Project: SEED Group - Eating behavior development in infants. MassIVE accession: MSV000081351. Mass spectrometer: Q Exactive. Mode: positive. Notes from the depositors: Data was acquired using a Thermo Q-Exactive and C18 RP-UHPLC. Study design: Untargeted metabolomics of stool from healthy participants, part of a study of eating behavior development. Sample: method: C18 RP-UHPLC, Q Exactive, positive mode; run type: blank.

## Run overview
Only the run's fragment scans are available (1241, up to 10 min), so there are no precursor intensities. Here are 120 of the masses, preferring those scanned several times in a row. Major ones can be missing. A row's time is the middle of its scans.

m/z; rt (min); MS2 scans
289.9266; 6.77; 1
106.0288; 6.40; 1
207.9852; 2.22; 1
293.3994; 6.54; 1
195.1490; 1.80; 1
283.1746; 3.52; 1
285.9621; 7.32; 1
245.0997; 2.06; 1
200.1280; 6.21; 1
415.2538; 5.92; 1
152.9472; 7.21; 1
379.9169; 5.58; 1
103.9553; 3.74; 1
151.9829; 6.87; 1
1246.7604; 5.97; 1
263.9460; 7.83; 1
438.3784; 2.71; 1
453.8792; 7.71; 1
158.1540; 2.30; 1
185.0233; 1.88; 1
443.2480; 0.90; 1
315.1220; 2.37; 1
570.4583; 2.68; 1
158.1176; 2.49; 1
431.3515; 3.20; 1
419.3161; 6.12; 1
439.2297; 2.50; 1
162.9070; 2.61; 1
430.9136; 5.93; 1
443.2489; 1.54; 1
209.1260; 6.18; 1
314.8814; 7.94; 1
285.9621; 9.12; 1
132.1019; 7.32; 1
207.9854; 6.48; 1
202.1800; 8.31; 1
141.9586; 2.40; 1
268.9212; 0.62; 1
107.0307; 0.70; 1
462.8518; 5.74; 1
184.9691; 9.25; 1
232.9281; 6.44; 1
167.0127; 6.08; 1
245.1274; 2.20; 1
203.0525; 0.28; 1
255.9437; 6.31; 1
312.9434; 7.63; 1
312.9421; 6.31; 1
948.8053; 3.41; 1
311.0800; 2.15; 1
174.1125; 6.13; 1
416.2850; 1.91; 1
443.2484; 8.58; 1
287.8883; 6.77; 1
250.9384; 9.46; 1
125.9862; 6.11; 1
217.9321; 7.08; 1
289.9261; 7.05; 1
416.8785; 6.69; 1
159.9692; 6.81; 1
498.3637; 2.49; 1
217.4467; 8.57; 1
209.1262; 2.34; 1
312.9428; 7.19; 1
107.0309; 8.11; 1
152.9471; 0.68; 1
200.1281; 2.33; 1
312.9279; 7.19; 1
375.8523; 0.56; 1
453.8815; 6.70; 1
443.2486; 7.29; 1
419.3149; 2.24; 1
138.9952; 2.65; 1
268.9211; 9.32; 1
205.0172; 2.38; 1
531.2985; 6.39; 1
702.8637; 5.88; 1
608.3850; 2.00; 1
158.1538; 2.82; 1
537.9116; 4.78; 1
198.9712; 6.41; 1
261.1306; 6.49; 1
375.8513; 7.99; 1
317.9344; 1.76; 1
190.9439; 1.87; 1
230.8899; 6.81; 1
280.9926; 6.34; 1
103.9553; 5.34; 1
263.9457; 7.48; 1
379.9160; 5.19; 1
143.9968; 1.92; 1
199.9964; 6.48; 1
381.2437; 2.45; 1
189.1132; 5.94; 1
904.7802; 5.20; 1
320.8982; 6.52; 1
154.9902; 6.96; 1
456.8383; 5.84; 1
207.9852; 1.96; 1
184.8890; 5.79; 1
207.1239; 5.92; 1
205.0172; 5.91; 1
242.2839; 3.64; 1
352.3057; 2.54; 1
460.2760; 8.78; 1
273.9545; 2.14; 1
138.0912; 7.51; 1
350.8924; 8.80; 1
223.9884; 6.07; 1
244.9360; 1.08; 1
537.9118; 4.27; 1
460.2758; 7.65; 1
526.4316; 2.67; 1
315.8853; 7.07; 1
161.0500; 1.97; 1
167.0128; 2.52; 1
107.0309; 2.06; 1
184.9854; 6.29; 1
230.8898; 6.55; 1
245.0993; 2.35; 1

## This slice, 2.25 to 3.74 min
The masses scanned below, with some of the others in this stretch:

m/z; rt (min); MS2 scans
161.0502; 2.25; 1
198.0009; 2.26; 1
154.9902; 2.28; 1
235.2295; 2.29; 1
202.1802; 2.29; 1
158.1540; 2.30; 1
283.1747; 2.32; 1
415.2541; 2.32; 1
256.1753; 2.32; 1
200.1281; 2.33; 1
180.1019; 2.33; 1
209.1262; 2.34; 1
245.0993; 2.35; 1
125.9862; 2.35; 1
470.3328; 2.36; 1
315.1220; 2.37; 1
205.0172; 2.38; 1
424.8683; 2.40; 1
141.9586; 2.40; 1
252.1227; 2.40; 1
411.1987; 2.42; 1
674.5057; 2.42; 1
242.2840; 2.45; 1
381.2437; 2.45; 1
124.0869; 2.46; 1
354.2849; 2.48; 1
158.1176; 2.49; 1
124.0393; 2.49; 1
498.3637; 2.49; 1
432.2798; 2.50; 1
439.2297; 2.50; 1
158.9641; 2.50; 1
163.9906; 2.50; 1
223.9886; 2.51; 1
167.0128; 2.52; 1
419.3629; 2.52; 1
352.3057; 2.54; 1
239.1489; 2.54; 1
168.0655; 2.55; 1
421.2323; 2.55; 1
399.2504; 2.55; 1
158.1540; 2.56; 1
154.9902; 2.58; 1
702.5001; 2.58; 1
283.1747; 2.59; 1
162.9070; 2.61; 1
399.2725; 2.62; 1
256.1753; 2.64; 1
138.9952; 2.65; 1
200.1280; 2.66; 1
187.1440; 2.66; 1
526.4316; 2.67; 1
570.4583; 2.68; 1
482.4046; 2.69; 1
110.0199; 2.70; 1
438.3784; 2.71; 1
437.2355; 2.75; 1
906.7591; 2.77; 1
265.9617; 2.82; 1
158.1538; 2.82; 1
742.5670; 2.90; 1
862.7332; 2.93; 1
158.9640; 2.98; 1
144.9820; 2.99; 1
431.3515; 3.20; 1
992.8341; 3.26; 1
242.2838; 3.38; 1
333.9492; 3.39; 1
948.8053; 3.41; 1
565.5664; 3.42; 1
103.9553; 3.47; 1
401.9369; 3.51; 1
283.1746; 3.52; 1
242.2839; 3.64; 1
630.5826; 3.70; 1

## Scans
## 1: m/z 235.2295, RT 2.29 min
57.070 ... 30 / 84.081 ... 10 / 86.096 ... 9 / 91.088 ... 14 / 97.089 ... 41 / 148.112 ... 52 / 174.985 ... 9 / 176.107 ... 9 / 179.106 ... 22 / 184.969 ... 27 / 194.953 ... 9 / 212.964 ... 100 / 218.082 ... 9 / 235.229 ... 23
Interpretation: Not annotated.

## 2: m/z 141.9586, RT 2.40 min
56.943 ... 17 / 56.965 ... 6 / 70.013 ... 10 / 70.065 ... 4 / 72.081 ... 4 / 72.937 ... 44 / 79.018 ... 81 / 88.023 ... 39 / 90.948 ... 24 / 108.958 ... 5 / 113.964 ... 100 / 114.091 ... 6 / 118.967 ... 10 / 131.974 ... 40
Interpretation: Reads as inorganic or metal-containing ion.

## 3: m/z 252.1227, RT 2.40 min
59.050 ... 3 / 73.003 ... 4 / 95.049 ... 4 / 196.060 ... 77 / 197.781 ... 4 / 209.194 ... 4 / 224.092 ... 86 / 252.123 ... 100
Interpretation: Neutral losses: C2H4 to 224.092, C4H8 to 196.060. Assigned ions: 224.092 C11H14NO4+, 196.060 C9H10NO4+, 95.049 C6H7O+. [M+H]+ of C13H17NO4; best candidate, uncertain: CCOC(=O)c1cc(C(=O)OCC)c(C)nc1C.
Structure candidates for C13H17NO4 [M+H]+, most likely first: CCOC(=O)c1cc(C(=O)OCC)c(C)nc1C (0.68) | none of these (0.32)

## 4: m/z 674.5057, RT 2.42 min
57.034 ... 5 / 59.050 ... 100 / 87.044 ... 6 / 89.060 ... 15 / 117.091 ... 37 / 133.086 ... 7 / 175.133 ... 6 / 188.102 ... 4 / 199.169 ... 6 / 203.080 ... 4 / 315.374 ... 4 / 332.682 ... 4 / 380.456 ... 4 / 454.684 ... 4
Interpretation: Assigned product ions: 117.091 C6H13O2+, 59.050 C3H7O+. [M+NH4]+ of C33H68O12, probably PPG (11), CC(O)COC(C)COC(C)COC(C)COC(C)COC(C)COC(C)COC(C)COC(C)COC(C)COC(C)CO. Class: Organooxygen compounds.
Structure candidates for C33H68O12 [M+NH4]+, most likely first: PPG (11), CC(O)COC(C)COC(C)COC(C)COC(C)COC(C)COC(C)COC(C)COC(C)COC(C)COC(C)CO (0.90) | none of these (0.10)

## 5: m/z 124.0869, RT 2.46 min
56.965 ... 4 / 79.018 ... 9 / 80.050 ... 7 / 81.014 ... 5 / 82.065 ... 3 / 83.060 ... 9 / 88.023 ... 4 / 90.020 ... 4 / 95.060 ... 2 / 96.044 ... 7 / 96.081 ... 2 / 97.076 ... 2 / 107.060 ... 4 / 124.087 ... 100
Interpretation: Neutral losses: NH3 to 107.060, HCN to 97.076. Assigned product ions: 107.060 C6H7N2+, 83.060 C4H7N2+, 82.065 C5H8N+, 80.050 C5H6N+. Composition C6H10N3+; not identified further.

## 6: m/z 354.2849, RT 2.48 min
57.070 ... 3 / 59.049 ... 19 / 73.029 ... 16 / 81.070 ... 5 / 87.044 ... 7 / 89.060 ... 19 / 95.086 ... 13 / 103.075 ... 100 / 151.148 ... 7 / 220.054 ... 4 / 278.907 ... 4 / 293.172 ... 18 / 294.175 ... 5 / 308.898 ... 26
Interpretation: Ion C17H40NO6+, likely [M+NH4]+ of C17H36O6; structure open. Class: Organooxygen compounds. This scan alone may not settle the call.
Structure candidates for C17H36O6 [M+NH4]+, most likely first: CCCCOCCOCCOCOCCOCCOCCCC (0.38) | none of these (0.62)

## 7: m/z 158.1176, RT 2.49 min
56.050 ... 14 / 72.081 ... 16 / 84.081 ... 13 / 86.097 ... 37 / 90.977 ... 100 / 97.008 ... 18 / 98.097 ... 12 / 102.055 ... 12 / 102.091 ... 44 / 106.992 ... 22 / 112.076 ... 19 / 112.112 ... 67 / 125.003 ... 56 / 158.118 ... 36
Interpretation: Neutral losses: CH2O2 to 112.112, C2H6O to 112.076, C4H8 to 102.055, C2H4O2 to 98.097. Ion C8H16NO2+, likely [M+H]+ of C8H15NO2; structure open.

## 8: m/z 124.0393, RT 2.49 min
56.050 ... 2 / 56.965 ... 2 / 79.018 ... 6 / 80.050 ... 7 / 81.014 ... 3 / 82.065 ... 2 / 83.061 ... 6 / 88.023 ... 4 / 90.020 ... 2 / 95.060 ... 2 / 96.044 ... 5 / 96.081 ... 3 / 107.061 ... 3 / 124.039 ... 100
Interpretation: Neutral losses: CO to 96.044, CO2 to 80.050, CH3NO to 79.018. Ion C6H6NO2+, likely [M+H]+ of C6H5NO2; structure open.

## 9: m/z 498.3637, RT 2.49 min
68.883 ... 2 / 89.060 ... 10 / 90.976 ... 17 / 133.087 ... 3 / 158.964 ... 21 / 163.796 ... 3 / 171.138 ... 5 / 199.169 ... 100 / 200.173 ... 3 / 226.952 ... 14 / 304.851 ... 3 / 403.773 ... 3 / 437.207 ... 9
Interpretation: Fragments: 199.169 C12H23O2+, 171.138 C10H19O2+, 89.060 C4H9O2+. [M+NH4]+ of C24H48O9; best candidate, uncertain: CCCCCCCCCC(=O)OCCOCCOCCOCCOCCOCCOCCO. Class: Fatty Acyls.
Structure candidates for C24H48O9 [M+NH4]+, most likely first: CCCCCCCCCC(=O)OCCOCCOCCOCCOCCOCCOCCO (0.50) | none of these (0.50)

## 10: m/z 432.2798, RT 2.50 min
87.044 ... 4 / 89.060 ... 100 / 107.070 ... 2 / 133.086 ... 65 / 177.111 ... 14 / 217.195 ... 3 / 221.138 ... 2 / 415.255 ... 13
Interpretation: Neutral losses: NH3 to 415.255. Peaks explained: 133.086 C6H13O3+, 89.060 C4H9O2+. [M+NH4]+ of C18H38O10, probably Nonaethylene glycol, OCCOCCOCCOCCOCCOCCOCCOCCOCCO. Class: Organooxygen compounds.
Structure candidates for C18H38O10 [M+NH4]+, most likely first: Nonaethylene glycol, OCCOCCOCCOCCOCCOCCOCCOCCOCCO (0.87) | none of these (0.13)

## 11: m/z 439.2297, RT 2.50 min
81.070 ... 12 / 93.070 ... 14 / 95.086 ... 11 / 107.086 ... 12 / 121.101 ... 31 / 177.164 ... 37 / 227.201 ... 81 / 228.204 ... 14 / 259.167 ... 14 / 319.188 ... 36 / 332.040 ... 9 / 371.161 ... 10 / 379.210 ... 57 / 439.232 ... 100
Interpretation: Neutral losses: C2H4O2 to 379.210, C6H12O6 to 259.167. Assigned ions: 227.201 C14H27O2+, 177.164 C13H21+. Ion C21H36NaO8+, likely [M+Na]+ of C21H36O8; structure open.

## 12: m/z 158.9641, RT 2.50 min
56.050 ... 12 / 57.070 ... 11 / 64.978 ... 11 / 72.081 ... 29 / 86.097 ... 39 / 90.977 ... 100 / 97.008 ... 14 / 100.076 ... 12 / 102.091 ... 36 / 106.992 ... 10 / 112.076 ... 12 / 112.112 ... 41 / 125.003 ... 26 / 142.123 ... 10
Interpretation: Not annotated.

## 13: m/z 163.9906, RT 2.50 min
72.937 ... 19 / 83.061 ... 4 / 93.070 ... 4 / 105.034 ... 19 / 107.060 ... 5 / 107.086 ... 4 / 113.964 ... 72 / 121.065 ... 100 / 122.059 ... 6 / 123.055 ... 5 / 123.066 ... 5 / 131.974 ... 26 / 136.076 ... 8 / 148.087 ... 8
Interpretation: Likely iron adduct ion: FeC5H6N3+.

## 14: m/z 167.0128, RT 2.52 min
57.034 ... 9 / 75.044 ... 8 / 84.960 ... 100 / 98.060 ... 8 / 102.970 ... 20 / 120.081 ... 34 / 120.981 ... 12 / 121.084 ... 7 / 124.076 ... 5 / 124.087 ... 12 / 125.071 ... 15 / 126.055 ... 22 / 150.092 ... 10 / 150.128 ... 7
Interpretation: Likely calcium adduct ion: CaC5H7N2O2+. This scan alone may not settle the call.

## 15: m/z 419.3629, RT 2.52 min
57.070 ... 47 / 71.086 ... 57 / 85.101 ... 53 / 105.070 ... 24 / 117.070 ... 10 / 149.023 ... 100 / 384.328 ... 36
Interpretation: Composition C26H47N2O2+; not identified further. This scan alone may not settle the call.

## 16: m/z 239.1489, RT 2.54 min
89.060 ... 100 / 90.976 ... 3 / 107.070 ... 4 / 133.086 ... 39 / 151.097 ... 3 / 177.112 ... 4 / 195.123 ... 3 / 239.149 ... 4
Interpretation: Likely pentaethylene glycol, OCCOCCOCCOCCOCCO or a close isomer (C10H22O6, [M+H]+). Class: Organooxygen compounds.
Structure candidates for C10H22O6 [M+H]+, most likely first: pentaethylene glycol, OCCOCCOCCOCCOCCO (0.45) | none of these (0.55)

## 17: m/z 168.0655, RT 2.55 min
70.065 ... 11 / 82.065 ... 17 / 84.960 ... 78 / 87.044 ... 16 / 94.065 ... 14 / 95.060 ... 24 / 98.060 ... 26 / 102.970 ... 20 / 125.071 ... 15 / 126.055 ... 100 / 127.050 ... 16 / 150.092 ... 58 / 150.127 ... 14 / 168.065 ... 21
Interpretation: Neutral losses: C2H2O to 126.055, C2H2O3 to 94.065, C3H2O3 to 82.065. Fragments: 126.055 C6H8NO2+, 98.060 C5H8NO+, 87.044 C4H7O2+, 82.065 C5H8N+. Composition C8H10NO3+; not identified further.

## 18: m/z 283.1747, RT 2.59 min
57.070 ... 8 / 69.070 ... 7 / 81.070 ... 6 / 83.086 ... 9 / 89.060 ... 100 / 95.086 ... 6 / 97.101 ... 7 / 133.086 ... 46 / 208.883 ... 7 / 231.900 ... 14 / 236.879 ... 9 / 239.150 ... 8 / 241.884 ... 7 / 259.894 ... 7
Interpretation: Fragments: 133.086 C6H13O3+, 89.060 C4H9O2+. Likely Hexaethylene glycol, OCCOCCOCCOCCOCCOCCO or a close isomer (C12H26O7, [M+H]+). Class: Organooxygen compounds.
Structure candidates for C12H26O7 [M+H]+, most likely first: Hexaethylene glycol, OCCOCCOCCOCCOCCOCCO (0.47) | none of these (0.53)

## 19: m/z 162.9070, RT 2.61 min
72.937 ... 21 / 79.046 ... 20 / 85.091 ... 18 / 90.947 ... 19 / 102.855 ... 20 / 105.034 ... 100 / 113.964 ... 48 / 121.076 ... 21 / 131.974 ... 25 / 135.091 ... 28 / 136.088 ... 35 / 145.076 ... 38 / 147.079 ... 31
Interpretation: Reads as inorganic or metal-containing ion. This scan alone may not settle the call.

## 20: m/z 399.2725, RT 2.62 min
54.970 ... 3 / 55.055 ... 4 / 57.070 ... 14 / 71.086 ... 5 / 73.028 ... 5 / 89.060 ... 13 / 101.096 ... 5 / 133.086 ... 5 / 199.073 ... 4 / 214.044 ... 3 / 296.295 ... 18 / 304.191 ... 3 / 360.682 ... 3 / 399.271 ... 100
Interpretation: By mass alone: 101.096 C6H13O+, 89.060 C4H9O2+, 73.028 C3H5O2+, 71.086 C5H11+, 57.070 C4H9+. Often a marker: 89.060 (polyethylene glycol unit); isomers are possible.

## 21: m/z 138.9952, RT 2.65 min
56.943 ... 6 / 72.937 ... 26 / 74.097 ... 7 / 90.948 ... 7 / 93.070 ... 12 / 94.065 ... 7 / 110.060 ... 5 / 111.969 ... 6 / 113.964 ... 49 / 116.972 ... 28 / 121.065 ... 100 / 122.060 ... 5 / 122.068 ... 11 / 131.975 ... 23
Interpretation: Likely iron adduct ion: FeC4H7N2+.

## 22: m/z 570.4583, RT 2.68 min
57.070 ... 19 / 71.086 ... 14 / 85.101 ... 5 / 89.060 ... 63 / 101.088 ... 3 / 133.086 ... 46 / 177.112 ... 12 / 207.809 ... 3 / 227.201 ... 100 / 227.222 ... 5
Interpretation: Assigned product ions: 227.201 C14H27O2+, 177.112 C8H17O4+, 133.086 C6H13O3+, 89.060 C4H9O2+, 71.086 C5H11+, 57.070 C4H9+. Tentatively CCCCCCCCCCCCCOCCOCCOCCOCCOCCOCCOCCOCCO or a related isomer (C29H60O9, [M+NH4]+). Class: Organooxygen compounds.
Structure candidates for C29H60O9 [M+NH4]+, most likely first: CCCCCCCCCCCCCOCCOCCOCCOCCOCCOCCOCCOCCO (0.42) | CC(C)CCCCCCCCCCOCCOCCOCCOCCOCCOCCOCCOCCO (0.05) | CCCCCCCCCCCC(C)OCCOCCOCCOCCOCCOCCOCCOCCO (0.04) | none of these (0.49)

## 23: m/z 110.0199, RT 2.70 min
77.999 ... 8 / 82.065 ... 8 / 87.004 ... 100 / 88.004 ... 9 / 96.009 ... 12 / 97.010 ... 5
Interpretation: Reads as inorganic or metal-containing ion. This scan alone may not settle the call.

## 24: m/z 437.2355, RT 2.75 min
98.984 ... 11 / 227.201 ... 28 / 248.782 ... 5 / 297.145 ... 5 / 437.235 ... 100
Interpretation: [M+Na]+ of C18H38O10, probably Nonaethylene glycol, OCCOCCOCCOCCOCCOCCOCCOCCOCCO. Class: Organooxygen compounds. This ion alone may not settle the call.

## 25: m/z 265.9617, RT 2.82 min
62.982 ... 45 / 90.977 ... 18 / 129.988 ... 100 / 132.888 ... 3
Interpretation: Reads as inorganic or metal-containing ion.

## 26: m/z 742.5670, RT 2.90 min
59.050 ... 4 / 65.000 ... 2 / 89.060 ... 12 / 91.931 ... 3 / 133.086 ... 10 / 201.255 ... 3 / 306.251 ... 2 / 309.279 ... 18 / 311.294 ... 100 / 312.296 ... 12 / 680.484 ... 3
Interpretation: Fragment formulas: 311.294 C20H39O2+, 309.279 C20H37O2+, 133.086 C6H13O3+, 89.060 C4H9O2+. Tentatively CCCCCCCCCCCCCCCCCC(=O)OCCOCCOCCOCCOCCOCCOCCOCCOCCOCCO or a related isomer (C38H76O12, [M+NH4]+). Class: Fatty Acyls.

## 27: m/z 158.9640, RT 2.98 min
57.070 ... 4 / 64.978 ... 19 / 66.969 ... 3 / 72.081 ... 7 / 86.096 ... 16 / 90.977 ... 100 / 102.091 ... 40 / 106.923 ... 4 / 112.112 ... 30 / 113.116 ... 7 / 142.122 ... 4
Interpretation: Unknown.

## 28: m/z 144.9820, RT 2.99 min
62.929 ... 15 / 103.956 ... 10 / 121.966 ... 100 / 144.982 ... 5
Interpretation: Reads as inorganic or metal-containing ion.

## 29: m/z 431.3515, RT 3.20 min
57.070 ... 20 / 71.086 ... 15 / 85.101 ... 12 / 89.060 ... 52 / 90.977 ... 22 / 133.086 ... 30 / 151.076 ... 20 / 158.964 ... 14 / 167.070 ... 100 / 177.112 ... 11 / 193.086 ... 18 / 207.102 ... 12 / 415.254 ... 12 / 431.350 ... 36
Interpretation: Fragment formulas: 167.070 C9H11O3+, 151.076 C9H11O2+, 57.070 C4H9+. Ion formula probably C28H47O3+.
Structure candidates for C28H46O3 [M+H]+, most likely first: CC(=CCC1=C(O)C(C)=C(C)C(=O)C1=O)CCCC(C)CCCC(C)CCCC(C)C (0.14) | CC1=C(C)C2=C(CCC(C)(CCCC(C)CCCC(C)CCCC(C)C)O2)C(=O)C1=O (0.10) | COC1=C(CC=C(C)CCCC(C)CCCC(C)CCCC(C)C)C(=O)C(C)=CC1=O (0.06) | none of these (0.70)

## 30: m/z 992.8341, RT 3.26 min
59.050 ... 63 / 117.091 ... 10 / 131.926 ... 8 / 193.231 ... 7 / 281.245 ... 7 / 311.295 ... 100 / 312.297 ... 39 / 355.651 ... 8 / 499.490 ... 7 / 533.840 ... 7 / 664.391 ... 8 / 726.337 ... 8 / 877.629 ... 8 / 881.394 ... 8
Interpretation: By mass alone: 117.091 C6H13O2+, 59.050 C3H7O+.

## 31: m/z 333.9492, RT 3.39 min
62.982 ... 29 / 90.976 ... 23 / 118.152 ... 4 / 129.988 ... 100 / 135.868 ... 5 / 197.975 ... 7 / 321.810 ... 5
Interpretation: Reads as inorganic or metal-containing ion.

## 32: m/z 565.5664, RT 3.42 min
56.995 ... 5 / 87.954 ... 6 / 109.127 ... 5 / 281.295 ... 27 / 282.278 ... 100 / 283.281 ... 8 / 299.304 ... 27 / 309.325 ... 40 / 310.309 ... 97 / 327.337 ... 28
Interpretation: Assigned ions: 327.337 C20H43N2O+, 310.309 C20H40NO+, 299.304 C18H39N2O+, 282.278 C18H36NO+, 281.295 C18H37N2+. Tentatively N-[2-(hexadecanoylamino)ethyl]octadecanamide, CCCCCCCCCCCCCCCCCC(=O)NCCNC(=O)CCCCCCCCCCCCCCC or a related isomer (C36H72N2O2, [M+H]+). Class: Fatty Acyls.

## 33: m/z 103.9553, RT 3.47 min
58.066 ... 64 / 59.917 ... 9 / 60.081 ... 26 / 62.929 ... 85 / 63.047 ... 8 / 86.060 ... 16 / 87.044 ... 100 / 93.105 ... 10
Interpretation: No annotation.

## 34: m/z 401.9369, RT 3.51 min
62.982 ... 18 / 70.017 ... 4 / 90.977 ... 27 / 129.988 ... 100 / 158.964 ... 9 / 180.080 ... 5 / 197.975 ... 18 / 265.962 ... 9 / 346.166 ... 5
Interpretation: Reads as inorganic or metal-containing ion.

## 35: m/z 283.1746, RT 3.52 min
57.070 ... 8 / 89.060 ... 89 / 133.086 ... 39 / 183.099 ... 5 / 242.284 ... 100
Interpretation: Peaks explained: 133.086 C6H13O3+, 89.060 C4H9O2+, 57.070 C4H9+. Composition C12H27O7+; not identified further. Class: Organooxygen compounds.

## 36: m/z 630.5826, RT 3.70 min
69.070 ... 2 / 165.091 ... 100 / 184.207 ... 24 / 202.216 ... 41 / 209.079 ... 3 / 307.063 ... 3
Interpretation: Formula candidates: C41H76NO3+ 0.81. The first would be C41H75NO3 as [M+H]+. Under C41H76NO3+: peaks explained: 202.216 C12H28NO+, 184.207 C12H26N+, 165.091 C10H13O2+.

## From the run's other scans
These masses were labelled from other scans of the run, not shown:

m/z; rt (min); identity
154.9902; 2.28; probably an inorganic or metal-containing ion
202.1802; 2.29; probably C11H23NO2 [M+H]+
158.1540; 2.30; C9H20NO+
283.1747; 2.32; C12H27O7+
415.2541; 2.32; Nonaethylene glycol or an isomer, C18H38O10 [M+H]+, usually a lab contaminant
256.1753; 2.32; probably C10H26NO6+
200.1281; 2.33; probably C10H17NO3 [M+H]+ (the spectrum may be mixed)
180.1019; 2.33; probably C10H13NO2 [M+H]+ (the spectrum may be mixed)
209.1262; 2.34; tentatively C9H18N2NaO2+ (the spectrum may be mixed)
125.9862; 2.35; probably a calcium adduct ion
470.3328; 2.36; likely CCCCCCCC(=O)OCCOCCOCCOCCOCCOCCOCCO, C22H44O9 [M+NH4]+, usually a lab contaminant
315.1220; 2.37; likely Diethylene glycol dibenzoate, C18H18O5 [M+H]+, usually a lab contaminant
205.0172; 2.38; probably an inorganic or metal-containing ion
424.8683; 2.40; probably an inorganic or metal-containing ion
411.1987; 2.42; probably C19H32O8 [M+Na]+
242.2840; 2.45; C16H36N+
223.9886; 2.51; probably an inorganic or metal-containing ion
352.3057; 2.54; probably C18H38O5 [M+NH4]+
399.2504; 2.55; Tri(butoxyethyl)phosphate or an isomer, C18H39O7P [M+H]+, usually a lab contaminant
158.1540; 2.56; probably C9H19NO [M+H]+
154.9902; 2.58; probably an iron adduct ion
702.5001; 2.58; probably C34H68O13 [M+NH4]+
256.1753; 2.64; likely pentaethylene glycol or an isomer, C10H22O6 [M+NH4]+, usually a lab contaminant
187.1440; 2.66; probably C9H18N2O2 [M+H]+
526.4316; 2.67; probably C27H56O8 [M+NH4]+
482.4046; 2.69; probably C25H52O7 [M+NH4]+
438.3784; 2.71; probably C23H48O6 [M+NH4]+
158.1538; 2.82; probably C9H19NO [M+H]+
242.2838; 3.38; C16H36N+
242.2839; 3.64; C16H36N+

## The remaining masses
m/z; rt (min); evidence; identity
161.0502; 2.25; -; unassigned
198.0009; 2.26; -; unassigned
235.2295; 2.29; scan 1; unassigned
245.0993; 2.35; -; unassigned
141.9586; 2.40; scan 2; probably an inorganic or metal-containing ion
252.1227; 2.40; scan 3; tentatively CCOC(=O)c1cc(C(=O)OCC)c(C)nc1C, C13H17NO4 [M+H]+
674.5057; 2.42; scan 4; likely PPG (11), C33H68O12 [M+NH4]+, usually a lab contaminant
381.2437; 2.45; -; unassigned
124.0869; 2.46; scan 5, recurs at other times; probably C6H10N3+ (perhaps background, or a peak's tail)
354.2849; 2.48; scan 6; probably C17H36O6 [M+NH4]+
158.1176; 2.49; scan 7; probably C8H15NO2 [M+H]+
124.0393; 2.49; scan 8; probably C6H5NO2 [M+H]+
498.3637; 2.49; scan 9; tentatively CCCCCCCCCC(=O)OCCOCCOCCOCCOCCOCCOCCO, C24H48O9 [M+NH4]+, usually a lab contaminant
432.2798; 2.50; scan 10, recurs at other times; likely Nonaethylene glycol, C18H38O10 [M+NH4]+, usually a lab contaminant (perhaps background, or a peak's tail)
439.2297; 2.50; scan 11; probably C21H36O8 [M+Na]+
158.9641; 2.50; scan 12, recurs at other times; unassigned (perhaps background, or a peak's tail)
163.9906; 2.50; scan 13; probably an iron adduct ion
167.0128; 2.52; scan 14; probably a calcium adduct ion
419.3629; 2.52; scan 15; probably C26H47N2O2+
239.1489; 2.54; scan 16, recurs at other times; likely pentaethylene glycol or an isomer, C10H22O6 [M+H]+, usually a lab contaminant (perhaps background, or a peak's tail)
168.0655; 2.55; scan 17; probably C8H10NO3+
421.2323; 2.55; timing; probably [M+Na]+ of the molecule that gives 399.2504 (Tri(butoxyethyl)phosphate or an isomer), usually a lab contaminant
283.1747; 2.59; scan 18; likely Hexaethylene glycol or an isomer, C12H26O7 [M+H]+, usually a lab contaminant
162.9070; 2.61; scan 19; probably an inorganic or metal-containing ion
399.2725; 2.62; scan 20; unassigned
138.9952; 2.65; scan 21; probably an iron adduct ion
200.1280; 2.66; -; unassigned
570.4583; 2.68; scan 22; tentatively CCCCCCCCCCCCCOCCOCCOCCOCCOCCOCCOCCOCCO or an isomer, C29H60O9 [M+NH4]+, usually a lab contaminant
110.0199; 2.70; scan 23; probably an inorganic or metal-containing ion
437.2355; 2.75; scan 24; likely Nonaethylene glycol, C18H38O10 [M+Na]+, usually a lab contaminant
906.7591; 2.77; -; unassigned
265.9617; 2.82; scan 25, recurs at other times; probably an inorganic or metal-containing ion (perhaps background, or a peak's tail)
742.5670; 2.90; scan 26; tentatively CCCCCCCCCCCCCCCCCC(=O)OCCOCCOCCOCCOCCOCCOCCOCCOCCOCCO or an isomer, C38H76O12 [M+NH4]+, usually a lab contaminant
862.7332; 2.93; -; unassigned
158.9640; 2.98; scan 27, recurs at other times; unassigned (perhaps background, or a peak's tail)
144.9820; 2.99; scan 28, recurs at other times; probably an inorganic or metal-containing ion (perhaps background, or a peak's tail)
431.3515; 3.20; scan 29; tentatively C28H47O3+
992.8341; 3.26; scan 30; unassigned
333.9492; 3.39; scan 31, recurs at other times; probably an inorganic or metal-containing ion (perhaps background, or a peak's tail)
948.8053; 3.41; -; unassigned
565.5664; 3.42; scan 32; tentatively N-[2-(hexadecanoylamino)ethyl]octadecanamide or an isomer, C36H72N2O2 [M+H]+, usually a lab contaminant
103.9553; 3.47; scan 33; unassigned
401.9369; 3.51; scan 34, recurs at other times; probably an inorganic or metal-containing ion (perhaps background, or a peak's tail)
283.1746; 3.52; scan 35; C12H27O7+
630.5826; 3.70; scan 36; unassigned

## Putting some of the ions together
- At 2.55 min, 2 masses probably come from one molecule, Tri(butoxyethyl)phosphate or an isomer (C18H39O7P), usually a lab contaminant: 399.2504 [M+H]+ and 421.2323 [M+Na]+.